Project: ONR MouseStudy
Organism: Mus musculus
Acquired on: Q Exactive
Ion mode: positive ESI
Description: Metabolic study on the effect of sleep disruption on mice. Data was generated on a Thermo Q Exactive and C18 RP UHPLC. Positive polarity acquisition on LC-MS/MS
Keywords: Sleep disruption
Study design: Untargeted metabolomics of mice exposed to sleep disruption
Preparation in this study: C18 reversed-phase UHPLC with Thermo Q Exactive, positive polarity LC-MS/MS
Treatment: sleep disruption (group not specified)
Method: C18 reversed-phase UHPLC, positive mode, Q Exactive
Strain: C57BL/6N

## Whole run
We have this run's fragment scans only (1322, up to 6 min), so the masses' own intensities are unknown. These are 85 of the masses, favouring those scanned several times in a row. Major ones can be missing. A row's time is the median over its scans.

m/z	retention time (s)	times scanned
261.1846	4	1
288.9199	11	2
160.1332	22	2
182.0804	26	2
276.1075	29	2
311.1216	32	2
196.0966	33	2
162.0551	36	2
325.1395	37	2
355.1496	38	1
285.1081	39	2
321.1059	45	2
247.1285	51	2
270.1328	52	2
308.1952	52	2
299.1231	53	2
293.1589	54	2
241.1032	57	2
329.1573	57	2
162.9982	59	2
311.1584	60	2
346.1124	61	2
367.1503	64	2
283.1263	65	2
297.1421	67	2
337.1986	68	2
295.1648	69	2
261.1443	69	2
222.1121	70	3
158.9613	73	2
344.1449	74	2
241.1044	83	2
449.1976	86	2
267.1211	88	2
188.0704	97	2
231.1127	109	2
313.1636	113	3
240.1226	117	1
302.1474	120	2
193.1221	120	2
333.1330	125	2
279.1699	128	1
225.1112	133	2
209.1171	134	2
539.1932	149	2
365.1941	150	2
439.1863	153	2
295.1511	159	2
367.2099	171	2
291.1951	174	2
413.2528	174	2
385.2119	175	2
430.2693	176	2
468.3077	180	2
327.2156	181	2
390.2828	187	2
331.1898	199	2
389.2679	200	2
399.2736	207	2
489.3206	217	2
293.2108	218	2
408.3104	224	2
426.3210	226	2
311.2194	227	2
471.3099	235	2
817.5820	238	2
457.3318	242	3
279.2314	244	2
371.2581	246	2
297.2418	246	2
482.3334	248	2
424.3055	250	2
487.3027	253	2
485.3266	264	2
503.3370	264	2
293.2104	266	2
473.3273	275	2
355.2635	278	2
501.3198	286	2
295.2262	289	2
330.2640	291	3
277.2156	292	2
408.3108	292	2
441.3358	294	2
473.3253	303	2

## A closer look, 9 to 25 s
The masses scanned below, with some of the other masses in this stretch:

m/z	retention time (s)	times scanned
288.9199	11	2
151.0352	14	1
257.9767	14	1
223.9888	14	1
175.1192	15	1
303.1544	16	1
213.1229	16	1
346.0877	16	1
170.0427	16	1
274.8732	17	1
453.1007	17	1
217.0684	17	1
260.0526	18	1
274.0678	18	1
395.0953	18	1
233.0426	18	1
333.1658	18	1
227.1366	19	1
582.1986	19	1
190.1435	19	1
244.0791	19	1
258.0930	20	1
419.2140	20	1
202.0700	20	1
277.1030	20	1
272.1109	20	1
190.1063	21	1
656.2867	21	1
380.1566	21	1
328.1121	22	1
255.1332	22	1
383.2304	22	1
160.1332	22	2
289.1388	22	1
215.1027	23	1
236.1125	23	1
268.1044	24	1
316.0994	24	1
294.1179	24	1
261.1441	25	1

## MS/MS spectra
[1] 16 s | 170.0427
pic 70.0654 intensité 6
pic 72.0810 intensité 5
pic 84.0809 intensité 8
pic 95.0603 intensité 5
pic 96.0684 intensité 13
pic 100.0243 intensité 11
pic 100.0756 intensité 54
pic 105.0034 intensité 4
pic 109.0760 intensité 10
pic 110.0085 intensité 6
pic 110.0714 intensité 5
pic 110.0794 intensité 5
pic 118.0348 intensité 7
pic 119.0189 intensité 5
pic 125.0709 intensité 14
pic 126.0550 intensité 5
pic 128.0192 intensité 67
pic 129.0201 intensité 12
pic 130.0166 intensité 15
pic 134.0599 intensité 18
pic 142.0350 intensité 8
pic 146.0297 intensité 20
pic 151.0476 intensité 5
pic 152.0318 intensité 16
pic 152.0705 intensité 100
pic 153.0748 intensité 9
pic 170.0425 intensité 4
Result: Ion formula probably C5H9NNaO4+. A better scan would help confirm this. Some main peaks are unassigned, so the spectrum may be mixed.

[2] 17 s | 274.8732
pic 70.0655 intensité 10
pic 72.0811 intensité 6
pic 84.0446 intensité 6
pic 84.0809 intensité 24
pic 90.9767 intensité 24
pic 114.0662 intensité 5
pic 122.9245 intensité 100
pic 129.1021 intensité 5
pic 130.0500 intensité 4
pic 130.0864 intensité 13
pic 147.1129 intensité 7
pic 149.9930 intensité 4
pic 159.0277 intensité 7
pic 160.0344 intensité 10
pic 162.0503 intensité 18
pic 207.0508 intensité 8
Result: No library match. Formula: undetermined. Fragments with one fitting formula: 72.0811 C4H10N+, 70.0655 C4H8N+.

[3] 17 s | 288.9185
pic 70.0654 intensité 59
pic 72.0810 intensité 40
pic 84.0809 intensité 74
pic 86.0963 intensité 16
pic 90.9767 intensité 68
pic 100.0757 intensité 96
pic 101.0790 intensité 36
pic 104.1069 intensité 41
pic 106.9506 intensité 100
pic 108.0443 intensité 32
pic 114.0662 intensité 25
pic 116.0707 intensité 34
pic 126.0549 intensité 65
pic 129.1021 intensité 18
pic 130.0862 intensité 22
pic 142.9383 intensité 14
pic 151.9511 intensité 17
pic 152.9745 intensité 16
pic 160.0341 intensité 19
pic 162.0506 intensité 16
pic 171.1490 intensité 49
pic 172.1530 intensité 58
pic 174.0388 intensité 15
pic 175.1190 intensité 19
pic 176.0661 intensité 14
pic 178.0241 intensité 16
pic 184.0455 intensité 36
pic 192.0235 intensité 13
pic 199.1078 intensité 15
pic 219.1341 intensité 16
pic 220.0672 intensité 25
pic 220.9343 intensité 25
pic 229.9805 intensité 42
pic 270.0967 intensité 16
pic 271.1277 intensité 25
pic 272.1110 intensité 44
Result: Likely inorganic or metal-containing ion. A better scan would help confirm this. Estimated probability 0.60.

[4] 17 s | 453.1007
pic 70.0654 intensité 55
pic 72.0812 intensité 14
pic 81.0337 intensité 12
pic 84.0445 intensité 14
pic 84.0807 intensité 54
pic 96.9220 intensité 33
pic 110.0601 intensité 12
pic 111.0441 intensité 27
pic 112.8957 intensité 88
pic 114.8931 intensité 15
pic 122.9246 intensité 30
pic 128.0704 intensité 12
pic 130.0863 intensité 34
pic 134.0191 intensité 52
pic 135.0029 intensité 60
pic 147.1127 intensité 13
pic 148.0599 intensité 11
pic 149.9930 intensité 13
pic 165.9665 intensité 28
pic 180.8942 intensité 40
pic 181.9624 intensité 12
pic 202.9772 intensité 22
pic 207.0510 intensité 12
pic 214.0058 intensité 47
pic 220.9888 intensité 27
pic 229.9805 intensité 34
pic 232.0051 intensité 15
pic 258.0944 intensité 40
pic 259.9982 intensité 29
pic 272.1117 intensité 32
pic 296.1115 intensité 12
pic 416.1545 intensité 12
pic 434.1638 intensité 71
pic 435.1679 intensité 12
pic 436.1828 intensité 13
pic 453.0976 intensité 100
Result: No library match. Formula: undetermined. Fragments with one fitting formula: 147.1127 C6H15N2O2+, 84.0807 C5H10N+, 84.0445 C4H6NO+, 81.0337 C5H5O+, 72.0812 C4H10N+, 70.0654 C4H8N+. Commonly read as 84.0807 (lysine or pipecolate immonium), 84.0445 (glutamate or glutamine fragment), 70.0654 (proline immonium), though other structures fit.

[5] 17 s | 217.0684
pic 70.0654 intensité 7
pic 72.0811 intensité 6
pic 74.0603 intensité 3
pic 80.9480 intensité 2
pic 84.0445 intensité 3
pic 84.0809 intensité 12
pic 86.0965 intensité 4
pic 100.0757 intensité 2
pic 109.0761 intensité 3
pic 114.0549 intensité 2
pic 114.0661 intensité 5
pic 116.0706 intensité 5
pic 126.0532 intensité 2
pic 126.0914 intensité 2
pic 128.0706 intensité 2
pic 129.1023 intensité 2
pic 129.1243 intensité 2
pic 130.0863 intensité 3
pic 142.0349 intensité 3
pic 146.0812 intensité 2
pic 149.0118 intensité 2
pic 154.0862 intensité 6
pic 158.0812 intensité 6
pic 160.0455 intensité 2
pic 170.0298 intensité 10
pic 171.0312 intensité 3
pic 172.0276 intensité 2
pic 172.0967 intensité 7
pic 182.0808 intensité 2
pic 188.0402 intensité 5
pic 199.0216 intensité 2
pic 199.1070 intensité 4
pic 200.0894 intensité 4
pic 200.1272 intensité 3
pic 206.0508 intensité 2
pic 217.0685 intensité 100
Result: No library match. Formula: undetermined. Fragments with one fitting formula: 114.0549 C5H8NO2+, 109.0761 C6H9N2+, 84.0445 C4H6NO+, 74.0603 C3H8NO+, 70.0654 C4H8N+. Commonly read as 84.0445 (glutamate or glutamine fragment), 70.0654 (proline immonium), though other structures fit.

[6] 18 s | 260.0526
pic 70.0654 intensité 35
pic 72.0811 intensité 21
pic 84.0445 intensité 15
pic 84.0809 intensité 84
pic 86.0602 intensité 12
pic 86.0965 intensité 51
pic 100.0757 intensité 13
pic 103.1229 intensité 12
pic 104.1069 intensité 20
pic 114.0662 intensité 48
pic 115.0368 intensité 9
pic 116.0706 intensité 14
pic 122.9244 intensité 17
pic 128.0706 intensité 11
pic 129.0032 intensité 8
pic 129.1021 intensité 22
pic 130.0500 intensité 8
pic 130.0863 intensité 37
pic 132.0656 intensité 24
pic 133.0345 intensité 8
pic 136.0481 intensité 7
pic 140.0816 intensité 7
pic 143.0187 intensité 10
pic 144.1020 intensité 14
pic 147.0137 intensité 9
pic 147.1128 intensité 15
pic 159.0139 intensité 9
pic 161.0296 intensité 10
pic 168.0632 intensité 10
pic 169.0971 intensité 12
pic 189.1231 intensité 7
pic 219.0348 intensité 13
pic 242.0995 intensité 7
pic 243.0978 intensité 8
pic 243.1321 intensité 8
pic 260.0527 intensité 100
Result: Tentatively N-acetylglucosamine, CC(=O)NC1C(O)OC(CO)C(O)C1O or a related isomer (C8H15NO6, [M+K]+). Another ion of the same compound would help confirm this. Estimated probability 0.70.
Fragment ions: 70.0654 = C4H8N+; 72.0811 = C4H10N+; 84.0445 = C4H6NO+; 84.0809 = C5H10N+; 86.0602 = C4H8NO+; 86.0965 = C5H12N+; 100.0757 = C5H10NO+; 104.1069 = C5H14NO+; 128.0706 = C6H10NO2+; 130.0500 = C5H8NO3+; 130.0863 = C6H12NO2+; 132.0656 = C5H10NO3+; 260.0527 = C8H15KNO6+ precursor

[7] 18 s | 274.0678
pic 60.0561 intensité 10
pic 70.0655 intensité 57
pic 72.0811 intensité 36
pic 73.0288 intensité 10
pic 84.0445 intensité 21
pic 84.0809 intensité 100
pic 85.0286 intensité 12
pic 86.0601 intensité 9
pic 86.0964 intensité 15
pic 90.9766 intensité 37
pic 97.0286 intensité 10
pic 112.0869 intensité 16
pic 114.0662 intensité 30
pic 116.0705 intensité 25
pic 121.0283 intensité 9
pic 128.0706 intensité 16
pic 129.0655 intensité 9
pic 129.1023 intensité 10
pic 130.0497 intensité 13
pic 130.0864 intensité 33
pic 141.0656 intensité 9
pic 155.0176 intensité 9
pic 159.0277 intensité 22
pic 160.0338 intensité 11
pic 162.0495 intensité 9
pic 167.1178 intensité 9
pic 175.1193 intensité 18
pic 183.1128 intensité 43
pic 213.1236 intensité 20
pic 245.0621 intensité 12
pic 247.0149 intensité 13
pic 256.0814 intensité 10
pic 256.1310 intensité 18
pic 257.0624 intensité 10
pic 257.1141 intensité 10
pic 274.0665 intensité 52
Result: Ion formula probably C9H17KNO6+. Another ion of the same compound would help confirm this. Estimated probability 0.56.
Fragment ions: 70.0655 = C4H8N+; 72.0811 = C4H10N+; 73.0288 = C3H5O2+; 84.0445 = C4H6NO+; 84.0809 = C5H10N+; 85.0286 = C4H5O2+; 86.0601 = C4H8NO+; 86.0964 = C5H12N+; 97.0286 = C5H5O2+; 116.0705 = C5H10NO2+; 121.0283 = C7H5O2+; 128.0706 = C6H10NO2+; 130.0497 = C5H8NO3+; 130.0864 = C6H12NO2+; 274.0665 = C9H17KNO6+ precursor

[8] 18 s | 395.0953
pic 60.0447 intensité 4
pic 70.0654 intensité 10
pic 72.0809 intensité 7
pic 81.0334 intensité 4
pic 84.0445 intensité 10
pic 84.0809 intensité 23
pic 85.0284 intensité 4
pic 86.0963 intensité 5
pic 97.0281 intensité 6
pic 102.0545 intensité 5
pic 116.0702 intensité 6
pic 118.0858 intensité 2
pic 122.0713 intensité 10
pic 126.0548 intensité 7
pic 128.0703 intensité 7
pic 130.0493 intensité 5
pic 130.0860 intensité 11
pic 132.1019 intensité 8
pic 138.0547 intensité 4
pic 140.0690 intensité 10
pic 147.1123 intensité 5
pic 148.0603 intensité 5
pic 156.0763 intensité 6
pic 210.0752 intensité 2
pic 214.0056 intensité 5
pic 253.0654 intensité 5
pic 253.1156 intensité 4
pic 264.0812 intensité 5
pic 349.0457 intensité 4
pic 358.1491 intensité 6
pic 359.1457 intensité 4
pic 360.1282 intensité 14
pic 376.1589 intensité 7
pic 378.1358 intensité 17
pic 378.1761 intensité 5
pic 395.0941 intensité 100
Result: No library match. Formula: undetermined. Fragments with one fitting formula: 156.0763 C6H10N3O2+, 147.1123 C6H15N2O2+, 130.0493 C5H8NO3+, 118.0858 C5H12NO2+, 116.0702 C5H10NO2+, 102.0545 C4H8NO2+, 86.0963 C5H12N+, 85.0284 C4H5O2+, 84.0809 C5H10N+, 84.0445 C4H6NO+, 72.0809 C4H10N+, 70.0654 C4H8N+, 60.0447 C2H6NO+. Commonly read as 86.0963 (leucine or isoleucine immonium), 84.0809 (lysine or pipecolate immonium), 84.0445 (glutamate or glutamine fragment), though other structures fit.

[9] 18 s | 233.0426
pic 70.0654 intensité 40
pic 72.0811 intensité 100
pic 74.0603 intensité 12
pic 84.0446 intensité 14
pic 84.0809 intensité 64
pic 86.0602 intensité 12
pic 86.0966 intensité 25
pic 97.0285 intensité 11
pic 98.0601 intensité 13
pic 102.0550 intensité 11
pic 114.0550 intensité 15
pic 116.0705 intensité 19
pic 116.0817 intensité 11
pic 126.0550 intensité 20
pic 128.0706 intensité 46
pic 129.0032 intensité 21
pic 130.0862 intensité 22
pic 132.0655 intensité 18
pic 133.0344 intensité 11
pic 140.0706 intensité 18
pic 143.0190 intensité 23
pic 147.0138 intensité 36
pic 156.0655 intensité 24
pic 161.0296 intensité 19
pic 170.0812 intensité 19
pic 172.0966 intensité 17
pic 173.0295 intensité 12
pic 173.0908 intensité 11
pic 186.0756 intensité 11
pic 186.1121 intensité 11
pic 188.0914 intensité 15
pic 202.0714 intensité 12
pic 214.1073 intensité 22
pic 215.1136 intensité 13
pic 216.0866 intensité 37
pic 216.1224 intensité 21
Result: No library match. Formula: undetermined. Fragments with one fitting formula: 116.0705 C5H10NO2+, 114.0550 C5H8NO2+, 102.0550 C4H8NO2+, 86.0602 C4H8NO+, 84.0809 C5H10N+, 84.0446 C4H6NO+, 74.0603 C3H8NO+, 72.0811 C4H10N+, 70.0654 C4H8N+. Commonly read as 84.0809 (lysine or pipecolate immonium), 70.0654 (proline immonium), though other structures fit.

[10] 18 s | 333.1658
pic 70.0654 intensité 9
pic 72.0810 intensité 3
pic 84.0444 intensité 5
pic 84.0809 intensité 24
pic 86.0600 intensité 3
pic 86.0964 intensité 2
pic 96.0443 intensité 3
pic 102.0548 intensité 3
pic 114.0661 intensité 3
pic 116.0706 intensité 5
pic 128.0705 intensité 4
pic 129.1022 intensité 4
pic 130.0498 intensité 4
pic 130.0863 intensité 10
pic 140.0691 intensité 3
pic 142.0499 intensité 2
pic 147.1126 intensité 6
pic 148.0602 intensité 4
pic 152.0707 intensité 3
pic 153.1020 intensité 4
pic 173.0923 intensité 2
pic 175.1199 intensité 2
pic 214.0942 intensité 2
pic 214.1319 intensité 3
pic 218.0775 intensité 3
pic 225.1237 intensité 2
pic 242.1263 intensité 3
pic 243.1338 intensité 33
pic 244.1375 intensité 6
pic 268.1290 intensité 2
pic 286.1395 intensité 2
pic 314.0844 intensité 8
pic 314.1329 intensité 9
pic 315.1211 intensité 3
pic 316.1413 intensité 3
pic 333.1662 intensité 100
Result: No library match. Tentative formulas, best first: C14H25N2O7+ 0.69; C15H21N6O3+ 0.10. If C14H25N2O7+: assigned ions: 243.1338 C11H19N2O4+, 225.1237 C11H17N2O3+, 173.0923 C7H13N2O3+, 153.1020 C8H13N2O+, 152.0707 C8H10NO2+, 148.0602 C5H10NO4+, 147.1126 C6H15N2O2+, 142.0499 C6H8NO3+, 130.0863 C6H12NO2+, 130.0498 C5H8NO3+, 129.1022 C6H13N2O+, 128.0705 C6H10NO2+, 116.0706 C5H10NO2+, 102.0548 C4H8NO2+, 96.0443 C5H6NO+, 86.0964 C5H12N+, 86.0600 C4H8NO+, 84.0809 C5H10N+, 84.0444 C4H6NO+, 72.0810 C4H10N+, 70.0654 C4H8N+. Mass differences fit C6H12O6 to 153.1020, C8H13NO5 to 130.0863.

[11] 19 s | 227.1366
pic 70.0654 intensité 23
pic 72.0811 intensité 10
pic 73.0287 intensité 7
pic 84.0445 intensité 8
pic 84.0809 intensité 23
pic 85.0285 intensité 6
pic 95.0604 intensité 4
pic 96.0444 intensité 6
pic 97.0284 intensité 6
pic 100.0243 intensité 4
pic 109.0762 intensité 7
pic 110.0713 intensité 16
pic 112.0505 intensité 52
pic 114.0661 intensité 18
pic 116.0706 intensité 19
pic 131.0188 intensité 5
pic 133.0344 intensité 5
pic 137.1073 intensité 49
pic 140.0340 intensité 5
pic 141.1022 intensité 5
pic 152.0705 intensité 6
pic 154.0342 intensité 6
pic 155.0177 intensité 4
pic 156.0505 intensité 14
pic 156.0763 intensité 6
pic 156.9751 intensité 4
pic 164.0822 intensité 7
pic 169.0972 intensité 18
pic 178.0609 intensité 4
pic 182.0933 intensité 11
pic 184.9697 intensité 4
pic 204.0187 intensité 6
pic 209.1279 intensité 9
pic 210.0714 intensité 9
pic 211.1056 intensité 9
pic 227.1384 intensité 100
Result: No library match. Formula: undetermined. Fragments with one fitting formula: 156.0763 C6H10N3O2+, 116.0706 C5H10NO2+, 84.0809 C5H10N+, 73.0287 C3H5O2+, 72.0811 C4H10N+, 70.0654 C4H8N+. Commonly read as 84.0809 (lysine or pipecolate immonium), 70.0654 (proline immonium), though other structures fit.

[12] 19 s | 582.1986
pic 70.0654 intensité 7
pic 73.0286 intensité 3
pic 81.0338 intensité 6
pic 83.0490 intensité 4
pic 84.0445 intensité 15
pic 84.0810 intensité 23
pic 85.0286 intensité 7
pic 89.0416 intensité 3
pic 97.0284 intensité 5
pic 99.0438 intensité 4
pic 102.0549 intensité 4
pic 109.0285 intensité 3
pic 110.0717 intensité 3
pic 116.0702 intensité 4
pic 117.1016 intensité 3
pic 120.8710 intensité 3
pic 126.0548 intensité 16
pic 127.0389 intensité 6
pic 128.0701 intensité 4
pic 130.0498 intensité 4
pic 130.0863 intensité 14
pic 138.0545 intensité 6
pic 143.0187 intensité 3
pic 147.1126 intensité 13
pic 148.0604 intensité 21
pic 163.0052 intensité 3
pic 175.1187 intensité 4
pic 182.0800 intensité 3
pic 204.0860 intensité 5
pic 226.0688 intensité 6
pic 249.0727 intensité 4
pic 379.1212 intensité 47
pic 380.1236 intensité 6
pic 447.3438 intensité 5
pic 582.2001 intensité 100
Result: C21H37NNaO16+; most likely C21H37NO16 as [M+Na]+. No structure assigned. Estimated probability 0.83.
Structure candidates for C21H37NO16 [M+Na]+, most likely first: COC1C(CO)OC(OCC2OC(O)C(O)C(O)C2O)C(OC2OC(CO)C(O)C(O)C2NC(C)=O)C1O (0.04); COC1OC(COC2OC(COC3OC(CO)C(O)C(O)C3NC(C)=O)C(O)C(O)C2O)C(O)C(O)C1O (0.03); COC1OC(COC2OC(CO)C(O)C(O)C2OC2OC(CO)C(O)C(O)C2NC(C)=O)C(O)C(O)C1O (0.03); other (0.90)
Fragment ions: 70.0654 = C4H8N+; 73.0286 = C3H5O2+; 81.0338 = C5H5O+; 83.0490 = C5H7O+; 84.0445 = C4H6NO+; 84.0810 = C5H10N+; 85.0286 = C4H5O2+; 97.0284 = C5H5O2+; 99.0438 = C5H7O2+; 102.0549 = C4H8NO2+; 109.0285 = C6H5O2+; 116.0702 = C5H10NO2+; 126.0548 = C6H8NO2+; 127.0389 = C6H7O3+; 128.0701 = C6H10NO2+; 130.0498 = C5H8NO3+; 130.0863 = C6H12NO2+; 138.0545 = C7H8NO2+; 148.0604 = C5H10NO4+; 204.0860 = C8H14NO5+; 226.0688 = C8H13NNaO5+; 249.0727 = C11H14NaO5+; 379.1212 = C13H24NaO11+; 582.2001 = C21H37NNaO16+ precursor

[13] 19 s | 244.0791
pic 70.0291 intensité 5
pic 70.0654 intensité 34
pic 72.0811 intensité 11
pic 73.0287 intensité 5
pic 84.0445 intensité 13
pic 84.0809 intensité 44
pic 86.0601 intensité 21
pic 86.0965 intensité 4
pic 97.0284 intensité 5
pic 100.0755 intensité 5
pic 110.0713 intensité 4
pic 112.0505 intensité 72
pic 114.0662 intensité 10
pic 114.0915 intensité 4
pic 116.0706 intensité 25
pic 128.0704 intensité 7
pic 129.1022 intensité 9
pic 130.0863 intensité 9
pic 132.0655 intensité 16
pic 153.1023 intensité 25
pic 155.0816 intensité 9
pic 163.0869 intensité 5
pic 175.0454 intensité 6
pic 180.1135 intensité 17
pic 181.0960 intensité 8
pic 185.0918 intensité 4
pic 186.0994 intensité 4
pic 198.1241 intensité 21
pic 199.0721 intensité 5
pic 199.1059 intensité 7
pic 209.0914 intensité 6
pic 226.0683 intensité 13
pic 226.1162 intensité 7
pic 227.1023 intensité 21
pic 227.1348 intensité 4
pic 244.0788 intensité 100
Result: Elutes with scan 6, and together they fit one molecule, C8H15NO6, as [M+K]+ there and [M+Na]+ here. So this ion is probably C8H15NNaO6+.

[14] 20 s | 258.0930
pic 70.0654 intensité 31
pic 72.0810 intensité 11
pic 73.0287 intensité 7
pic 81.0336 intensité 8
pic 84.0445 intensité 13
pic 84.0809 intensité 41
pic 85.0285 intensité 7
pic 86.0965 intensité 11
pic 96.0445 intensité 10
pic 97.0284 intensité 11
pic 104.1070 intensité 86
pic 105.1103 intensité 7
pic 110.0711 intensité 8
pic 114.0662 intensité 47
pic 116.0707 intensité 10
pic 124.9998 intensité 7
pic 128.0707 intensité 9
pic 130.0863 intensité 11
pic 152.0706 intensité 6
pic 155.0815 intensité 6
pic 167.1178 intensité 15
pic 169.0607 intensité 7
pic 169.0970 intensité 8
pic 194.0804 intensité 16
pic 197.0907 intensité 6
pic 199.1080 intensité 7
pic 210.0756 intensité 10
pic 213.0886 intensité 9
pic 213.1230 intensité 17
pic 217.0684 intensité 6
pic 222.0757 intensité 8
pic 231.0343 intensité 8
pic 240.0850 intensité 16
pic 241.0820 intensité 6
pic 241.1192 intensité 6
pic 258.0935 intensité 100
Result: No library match. Formula: undetermined. Fragments with one fitting formula: 116.0707 C5H10NO2+, 104.1070 C5H14NO+, 86.0965 C5H12N+, 85.0285 C4H5O2+, 84.0809 C5H10N+, 84.0445 C4H6NO+, 81.0336 C5H5O+. Commonly read as 104.1070 (choline), 84.0809 (lysine or pipecolate immonium), though other structures fit.

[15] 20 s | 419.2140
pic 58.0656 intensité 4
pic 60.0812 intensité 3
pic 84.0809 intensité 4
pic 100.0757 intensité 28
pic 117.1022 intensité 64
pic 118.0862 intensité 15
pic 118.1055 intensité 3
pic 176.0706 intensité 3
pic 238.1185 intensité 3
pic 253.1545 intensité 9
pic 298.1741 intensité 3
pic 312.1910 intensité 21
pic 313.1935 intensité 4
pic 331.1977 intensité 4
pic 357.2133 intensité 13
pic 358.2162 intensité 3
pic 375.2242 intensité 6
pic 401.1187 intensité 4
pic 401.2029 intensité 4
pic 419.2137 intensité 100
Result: Ion formula probably C17H31N4O8+. Estimated probability 0.66.
Fragment ions: 58.0656 = C3H8N+; 60.0812 = C3H10N+; 84.0809 = C5H10N+; 100.0757 = C5H10NO+; 117.1022 = C5H13N2O+; 118.0862 = C5H12NO2+; 176.0706 = C10H10NO2+; 238.1185 = C11H16N3O3+; 253.1545 = C13H21N2O3+; 312.1910 = C15H26N3O4+; 331.1977 = C14H27N4O5+ (C3H4O3 lost); 357.2133 = C16H29N4O5+ (CH2O3 lost); 375.2242 = C16H31N4O6+ (CO2 lost); 401.2029 = C17H29N4O7+ (H2O lost); 419.2137 = C17H31N4O8+ precursor

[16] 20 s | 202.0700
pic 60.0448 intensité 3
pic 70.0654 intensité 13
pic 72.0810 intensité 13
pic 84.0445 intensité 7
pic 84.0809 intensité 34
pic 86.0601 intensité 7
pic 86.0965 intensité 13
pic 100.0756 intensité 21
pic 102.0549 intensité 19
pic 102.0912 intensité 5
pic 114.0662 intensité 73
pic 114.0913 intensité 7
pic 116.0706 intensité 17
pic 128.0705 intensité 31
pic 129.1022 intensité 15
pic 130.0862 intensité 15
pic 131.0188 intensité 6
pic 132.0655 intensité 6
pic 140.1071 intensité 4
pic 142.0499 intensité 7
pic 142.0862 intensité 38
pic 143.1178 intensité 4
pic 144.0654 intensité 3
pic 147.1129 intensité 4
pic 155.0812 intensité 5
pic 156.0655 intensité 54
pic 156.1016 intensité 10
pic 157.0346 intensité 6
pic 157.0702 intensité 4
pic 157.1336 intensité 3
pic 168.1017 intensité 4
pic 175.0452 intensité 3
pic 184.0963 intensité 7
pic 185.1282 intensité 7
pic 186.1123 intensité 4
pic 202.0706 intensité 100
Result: C8H12NO5+; most likely C8H11NO5 as [M+H]+. No structure assigned. Estimated probability 0.73.
Fragment ions: 60.0448 = C2H6NO+; 70.0654 = C4H8N+; 72.0810 = C4H10N+; 84.0445 = C4H6NO+; 84.0809 = C5H10N+; 86.0601 = C4H8NO+; 86.0965 = C5H12N+; 100.0756 = C5H10NO+; 102.0549 = C4H8NO2+; 102.0912 = C5H12NO+ (C3O4 lost); 114.0913 = C6H12NO+ (C2O4 lost); 128.0705 = C6H10NO2+ (C2H2O3 lost); 130.0862 = C6H12NO2+ (C2O3 lost); 132.0655 = C5H10NO3+ (C3H2O2 lost); 142.0499 = C6H8NO3+ (C2H4O2 lost); 144.0654 = C6H10NO3+ (C2H2O2 lost); 156.0655 = C7H10NO3+ (CH2O2 lost); 202.0706 = C8H12NO5+ precursor

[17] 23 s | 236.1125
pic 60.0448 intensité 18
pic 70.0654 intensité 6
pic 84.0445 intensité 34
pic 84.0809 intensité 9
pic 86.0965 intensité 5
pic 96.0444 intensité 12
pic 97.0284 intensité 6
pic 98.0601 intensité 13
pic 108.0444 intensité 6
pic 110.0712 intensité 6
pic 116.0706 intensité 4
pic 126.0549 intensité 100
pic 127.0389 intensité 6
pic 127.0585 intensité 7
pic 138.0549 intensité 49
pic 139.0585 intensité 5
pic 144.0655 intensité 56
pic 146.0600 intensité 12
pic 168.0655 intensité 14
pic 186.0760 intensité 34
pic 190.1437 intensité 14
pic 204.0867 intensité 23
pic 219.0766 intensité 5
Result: [M+H]+ of C9H17NO6; probably Methyl 2-acetamido-2-deoxy-glucopyranoside, COC1OC(CO)C(O)C(O)C1NC(C)=O or a near isomer. Estimated probability 0.83.
Structure candidates for C9H17NO6 [M+H]+, most likely first: Methyl 2-acetamido-2-deoxy-glucopyranoside, COC1OC(CO)C(O)C(O)C1NC(C)=O (0.29); COC1OC(CO)C(O)C(NC(C)=O)C1O (0.04); COC1OC(C(O)CO)C(O)C1NC(C)=O (0.03); other (0.64)
Fragment ions: 60.0448 = C2H6NO+; 70.0654 = C4H8N+; 84.0445 = C4H6NO+; 84.0809 = C5H10N+; 86.0965 = C5H12N+; 96.0444 = C5H6NO+; 97.0284 = C5H5O2+; 98.0601 = C5H8NO+; 108.0444 = C6H6NO+; 116.0706 = C5H10NO2+; 126.0549 = C6H8NO2+; 127.0389 = C6H7O3+; 138.0549 = C7H8NO2+; 144.0655 = C6H10NO3+ (C3H8O3 lost); 146.0600 = C9H8NO+; 168.0655 = C8H10NO3+; 186.0760 = C8H12NO4+; 204.0867 = C8H14NO5+ (CH4O lost)

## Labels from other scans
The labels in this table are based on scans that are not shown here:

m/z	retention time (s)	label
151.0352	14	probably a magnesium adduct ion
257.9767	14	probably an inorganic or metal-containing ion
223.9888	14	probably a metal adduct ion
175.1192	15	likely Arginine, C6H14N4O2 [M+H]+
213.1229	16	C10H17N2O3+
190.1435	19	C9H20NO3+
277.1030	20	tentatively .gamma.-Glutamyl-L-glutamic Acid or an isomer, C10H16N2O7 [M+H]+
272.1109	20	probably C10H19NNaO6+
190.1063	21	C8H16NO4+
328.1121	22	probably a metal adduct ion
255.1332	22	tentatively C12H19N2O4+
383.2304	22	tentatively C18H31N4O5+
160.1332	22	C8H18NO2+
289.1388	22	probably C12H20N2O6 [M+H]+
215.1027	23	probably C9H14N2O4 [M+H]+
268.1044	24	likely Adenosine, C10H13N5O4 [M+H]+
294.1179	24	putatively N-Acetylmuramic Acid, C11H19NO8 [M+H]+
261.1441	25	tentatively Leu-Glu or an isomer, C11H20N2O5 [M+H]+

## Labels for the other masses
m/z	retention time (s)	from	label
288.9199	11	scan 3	probably an inorganic or metal-containing ion
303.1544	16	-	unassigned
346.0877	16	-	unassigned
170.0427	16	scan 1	tentatively C5H9NNaO4+ (the spectrum may be mixed)
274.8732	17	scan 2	unassigned
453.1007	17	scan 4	unassigned
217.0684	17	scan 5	unassigned
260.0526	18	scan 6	tentatively N-acetylglucosamine or an isomer, C8H15NO6 [M+K]+
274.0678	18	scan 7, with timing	probably [M+K]+ of the molecule that gives 236.1125 (likely Methyl 2-acetamido-2-deoxy-glucopyranoside or an isomer)
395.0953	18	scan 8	unassigned
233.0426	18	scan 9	unassigned
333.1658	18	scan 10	unassigned
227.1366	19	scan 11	unassigned
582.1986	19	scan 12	probably C21H37NO16 [M+Na]+
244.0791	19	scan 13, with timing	probably [M+Na]+ of the molecule that gives 260.0526 (tentatively N-acetylglucosamine or an isomer)
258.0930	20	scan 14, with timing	probably [M+Na]+ of the molecule that gives 236.1125 (likely Methyl 2-acetamido-2-deoxy-glucopyranoside or an isomer)
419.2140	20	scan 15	tentatively C17H31N4O8+
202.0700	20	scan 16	probably C8H11NO5 [M+H]+
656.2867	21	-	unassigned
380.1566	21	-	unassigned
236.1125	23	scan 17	likely Methyl 2-acetamido-2-deoxy-glucopyranoside or an isomer, C9H17NO6 [M+H]+
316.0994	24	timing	probably [M+Na]+ of the molecule that gives 294.1179 (putatively N-Acetylmuramic Acid)

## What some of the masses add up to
- At 18 s, 2 masses probably come from one molecule, tentatively N-acetylglucosamine or an isomer (C8H15NO6): 260.0526 [M+K]+ and 244.0791 [M+Na]+.
- At 23 s, 3 masses probably come from one molecule, likely Methyl 2-acetamido-2-deoxy-glucopyranoside or an isomer (C9H17NO6): 236.1125 [M+H]+, 258.0930 [M+Na]+ and 274.0678 [M+K]+.
- At 24 s, 2 masses probably come from one molecule, putatively N-Acetylmuramic Acid (C11H19NO8): 294.1179 [M+H]+ and 316.0994 [M+Na]+.